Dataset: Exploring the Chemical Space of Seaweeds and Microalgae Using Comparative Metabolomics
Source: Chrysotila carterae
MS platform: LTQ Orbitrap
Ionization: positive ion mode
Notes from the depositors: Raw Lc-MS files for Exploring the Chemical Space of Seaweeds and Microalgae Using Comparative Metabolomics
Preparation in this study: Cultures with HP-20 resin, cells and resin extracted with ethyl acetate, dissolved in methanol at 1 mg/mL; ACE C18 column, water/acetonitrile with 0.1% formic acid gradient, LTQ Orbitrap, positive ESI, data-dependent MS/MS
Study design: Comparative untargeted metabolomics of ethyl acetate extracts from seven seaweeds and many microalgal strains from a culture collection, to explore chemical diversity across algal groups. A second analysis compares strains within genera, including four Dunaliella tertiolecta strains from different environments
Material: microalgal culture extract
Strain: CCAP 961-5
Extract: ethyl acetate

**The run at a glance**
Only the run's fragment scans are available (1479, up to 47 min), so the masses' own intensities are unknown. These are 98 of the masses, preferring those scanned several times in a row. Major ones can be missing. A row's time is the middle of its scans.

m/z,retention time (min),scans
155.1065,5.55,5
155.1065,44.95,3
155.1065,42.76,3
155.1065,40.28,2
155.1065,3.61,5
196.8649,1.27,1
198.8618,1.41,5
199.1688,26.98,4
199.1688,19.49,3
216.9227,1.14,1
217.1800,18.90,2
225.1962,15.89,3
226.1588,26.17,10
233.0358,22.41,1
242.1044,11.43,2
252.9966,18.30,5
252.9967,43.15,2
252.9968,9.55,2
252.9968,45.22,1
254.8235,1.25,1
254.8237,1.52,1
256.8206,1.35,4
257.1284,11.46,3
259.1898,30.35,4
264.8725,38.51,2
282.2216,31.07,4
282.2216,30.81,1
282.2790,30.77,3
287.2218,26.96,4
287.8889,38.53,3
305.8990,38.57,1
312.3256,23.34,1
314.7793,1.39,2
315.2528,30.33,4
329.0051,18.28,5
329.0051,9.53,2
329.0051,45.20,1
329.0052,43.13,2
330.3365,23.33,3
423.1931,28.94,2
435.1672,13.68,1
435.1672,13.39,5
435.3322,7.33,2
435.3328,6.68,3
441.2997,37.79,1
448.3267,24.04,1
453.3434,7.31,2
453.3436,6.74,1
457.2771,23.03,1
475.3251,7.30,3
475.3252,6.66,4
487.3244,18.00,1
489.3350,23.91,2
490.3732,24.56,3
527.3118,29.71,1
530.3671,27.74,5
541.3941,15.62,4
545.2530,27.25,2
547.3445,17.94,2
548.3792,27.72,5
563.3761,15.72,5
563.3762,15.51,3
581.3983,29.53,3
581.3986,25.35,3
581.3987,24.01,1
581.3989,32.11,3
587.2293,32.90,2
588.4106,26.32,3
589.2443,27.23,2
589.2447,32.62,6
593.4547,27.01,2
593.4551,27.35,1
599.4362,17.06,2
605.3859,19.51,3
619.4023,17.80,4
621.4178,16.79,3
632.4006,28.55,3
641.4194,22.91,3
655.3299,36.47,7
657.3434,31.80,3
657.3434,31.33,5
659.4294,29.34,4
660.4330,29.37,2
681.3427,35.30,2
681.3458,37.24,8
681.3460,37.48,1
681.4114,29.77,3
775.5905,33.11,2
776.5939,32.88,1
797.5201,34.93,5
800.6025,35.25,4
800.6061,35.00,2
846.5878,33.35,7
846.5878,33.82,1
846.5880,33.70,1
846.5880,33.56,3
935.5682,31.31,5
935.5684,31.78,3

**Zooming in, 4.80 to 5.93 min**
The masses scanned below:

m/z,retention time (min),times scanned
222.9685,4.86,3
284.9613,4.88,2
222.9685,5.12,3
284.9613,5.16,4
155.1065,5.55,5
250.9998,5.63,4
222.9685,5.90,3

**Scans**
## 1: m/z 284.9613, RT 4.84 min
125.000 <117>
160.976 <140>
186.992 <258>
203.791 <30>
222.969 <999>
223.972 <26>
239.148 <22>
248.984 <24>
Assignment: [M+H]+ of Tris(2-chloroethyl) phosphate (C6H12Cl3O4P); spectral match. O=P(OCCCl)(OCCCl)OCCCl. (Organic acids and derivatives > Organic phosphoric acids and derivatives).
Assigned peaks:
m/z 248.984 C6H12Cl2O4P+ (HCl lost)

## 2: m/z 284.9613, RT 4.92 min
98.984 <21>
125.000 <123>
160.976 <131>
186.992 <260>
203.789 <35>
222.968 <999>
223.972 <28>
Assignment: Neutral formula C6H12Cl3O4P ([M+H]+); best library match Tris(2-chloroethyl) phosphate, SMILES O=P(OCCCl)(OCCCl)OCCCl. Belongs to Organic phosphoric acids and derivatives.

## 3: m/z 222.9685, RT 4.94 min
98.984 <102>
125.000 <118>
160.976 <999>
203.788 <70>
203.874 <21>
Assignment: The ion is C4H10Cl2O4P+. May be an in-source fragment. Confidence 0.95.

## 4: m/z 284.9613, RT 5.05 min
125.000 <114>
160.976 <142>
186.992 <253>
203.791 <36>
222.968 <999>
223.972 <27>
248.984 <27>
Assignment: C6H12Cl3O4P, seen as [M+H]+. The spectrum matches Tris(2-chloroethyl) phosphate, ClCCOP(=O)(OCCCl)OCCCl (MSI level 2). Class: Organic phosphoric acids and derivatives.
Assigned peaks:
m/z 248.984 C6H12Cl2O4P+ (HCl lost)

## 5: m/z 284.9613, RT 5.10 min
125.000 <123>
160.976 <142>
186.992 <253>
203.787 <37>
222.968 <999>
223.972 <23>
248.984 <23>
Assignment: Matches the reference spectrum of Tris(2-chloroethyl) phosphate. Formula C6H12Cl3O4P, ion [M+H]+, structure O=P(OCCCl)(OCCCl)OCCCl. Class: Organic phosphoric acids and derivatives.
Assigned peaks:
m/z 248.984 C6H12Cl2O4P+ (HCl lost)

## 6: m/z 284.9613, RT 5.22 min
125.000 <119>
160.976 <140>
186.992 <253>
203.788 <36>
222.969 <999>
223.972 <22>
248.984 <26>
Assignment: Tris(2-chloroethyl) phosphate, C6H12Cl3O4P, [M+H]+, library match (level 2). SMILES ClCCOP(=O)(OCCCl)OCCCl. (Organic phosphoric acids and derivatives).
Assigned peaks:
m/z 248.984 C6H12Cl2O4P+ (HCl lost)

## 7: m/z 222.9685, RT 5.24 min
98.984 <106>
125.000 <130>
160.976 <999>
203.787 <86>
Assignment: The ion is C4H10Cl2O4P+. May be an in-source fragment. Confidence 0.95.

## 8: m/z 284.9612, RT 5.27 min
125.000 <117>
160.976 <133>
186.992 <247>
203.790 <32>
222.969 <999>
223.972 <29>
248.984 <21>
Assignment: [M+H]+, C6H12Cl3O4P, ClCCOP(=O)(OCCCl)OCCCl, Tris(2-chloroethyl) phosphate [level 2]. Class: Organic acids and derivatives > Organic phosphoric acids and derivatives.
Assigned peaks:
m/z 248.984 C6H12Cl2O4P+ (HCl lost)

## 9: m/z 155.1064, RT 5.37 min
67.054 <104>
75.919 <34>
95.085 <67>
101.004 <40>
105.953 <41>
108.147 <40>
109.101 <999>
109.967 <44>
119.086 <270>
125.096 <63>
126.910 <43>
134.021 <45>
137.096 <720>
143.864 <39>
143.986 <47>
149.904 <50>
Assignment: The ion is C9H15O2+. Confidence 1.00.
Assigned peaks:
m/z 67.054 C5H7+ (C4H8O2 lost)
m/z 95.085 C7H11+ (C2H4O2 lost)
m/z 109.101 C8H13+ (CH2O2 lost)
m/z 119.086 C9H11+ (2 H2O lost)
m/z 125.096 C8H13O+ (CH2O lost)
m/z 137.096 C9H13O+ (H2O lost)

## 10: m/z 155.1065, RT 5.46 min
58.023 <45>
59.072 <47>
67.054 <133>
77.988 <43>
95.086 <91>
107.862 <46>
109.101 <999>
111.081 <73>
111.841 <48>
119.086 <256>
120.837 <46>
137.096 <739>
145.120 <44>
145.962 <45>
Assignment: The ion is C9H15O2+. Confidence 1.00.
Assigned peaks:
m/z 67.054 C5H7+ (C4H8O2 lost)
m/z 95.086 C7H11+ (C2H4O2 lost)
m/z 109.101 C8H13+ (CH2O2 lost)
m/z 111.081 C7H11O+ (C2H4O lost)
m/z 119.086 C9H11+ (2 H2O lost)
m/z 137.096 C9H13O+ (H2O lost)

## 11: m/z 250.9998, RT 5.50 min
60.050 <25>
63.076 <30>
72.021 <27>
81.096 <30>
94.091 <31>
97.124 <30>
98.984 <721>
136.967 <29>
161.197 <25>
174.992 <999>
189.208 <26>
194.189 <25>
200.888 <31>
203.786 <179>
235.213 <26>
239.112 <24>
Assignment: The ion is C6H14Cl2O4P+. May be an in-source fragment. Confidence 0.96.

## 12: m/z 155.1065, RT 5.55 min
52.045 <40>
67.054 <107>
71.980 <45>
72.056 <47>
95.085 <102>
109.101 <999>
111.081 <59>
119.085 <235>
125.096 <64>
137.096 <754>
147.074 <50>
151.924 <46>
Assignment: The ion is C9H15O2+. Confidence 1.00.
Assigned peaks:
m/z 67.054 C5H7+ (C4H8O2 lost)
m/z 95.085 C7H11+ (C2H4O2 lost)
m/z 109.101 C8H13+ (CH2O2 lost)
m/z 111.081 C7H11O+ (C2H4O lost)
m/z 119.085 C9H11+ (2 H2O lost)
m/z 125.096 C8H13O+ (CH2O lost)
m/z 137.096 C9H13O+ (H2O lost)

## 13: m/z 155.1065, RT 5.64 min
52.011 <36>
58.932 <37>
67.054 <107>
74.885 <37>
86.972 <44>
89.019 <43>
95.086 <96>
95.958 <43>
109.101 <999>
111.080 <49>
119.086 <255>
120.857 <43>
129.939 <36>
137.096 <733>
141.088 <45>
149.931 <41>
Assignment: The ion is C9H15O2+. Confidence 1.00.
Assigned peaks:
m/z 67.054 C5H7+ (C4H8O2 lost)
m/z 95.086 C7H11+ (C2H4O2 lost)
m/z 109.101 C8H13+ (CH2O2 lost)
m/z 111.080 C7H11O+ (C2H4O lost)
m/z 119.086 C9H11+ (2 H2O lost)
m/z 137.096 C9H13O+ (H2O lost)

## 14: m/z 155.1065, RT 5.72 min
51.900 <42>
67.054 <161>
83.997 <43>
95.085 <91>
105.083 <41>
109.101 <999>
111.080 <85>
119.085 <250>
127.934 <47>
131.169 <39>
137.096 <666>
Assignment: The ion is C9H15O2+. Confidence 1.00.
Assigned peaks:
m/z 67.054 C5H7+ (C4H8O2 lost)
m/z 95.085 C7H11+ (C2H4O2 lost)
m/z 109.101 C8H13+ (CH2O2 lost)
m/z 111.080 C7H11O+ (C2H4O lost)
m/z 119.085 C9H11+ (2 H2O lost)
m/z 137.096 C9H13O+ (H2O lost)

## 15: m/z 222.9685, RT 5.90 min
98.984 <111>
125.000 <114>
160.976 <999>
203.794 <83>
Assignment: The ion is C4H10Cl2O4P+. May be an in-source fragment. Confidence 0.95.

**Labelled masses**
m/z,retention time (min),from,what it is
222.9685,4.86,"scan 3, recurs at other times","probably C4H10Cl2O4P+ (perhaps background, or a peak's tail)"
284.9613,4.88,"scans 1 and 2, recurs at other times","putatively Tris(2-chloroethyl) phosphate, C6H12Cl3O4P [M+H]+, usually a lab contaminant (perhaps background, or a peak's tail)"
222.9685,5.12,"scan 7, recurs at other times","probably C4H10Cl2O4P+ (perhaps background, or a peak's tail)"
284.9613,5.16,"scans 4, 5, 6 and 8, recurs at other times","putatively Tris(2-chloroethyl) phosphate, C6H12Cl3O4P [M+H]+, usually a lab contaminant (perhaps background, or a peak's tail)"
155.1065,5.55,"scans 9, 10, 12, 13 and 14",C9H15O2+
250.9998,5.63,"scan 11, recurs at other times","probably C6H14Cl2O4P+ (perhaps background, or a peak's tail)"
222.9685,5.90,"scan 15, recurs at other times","probably C4H10Cl2O4P+ (perhaps background, or a peak's tail)"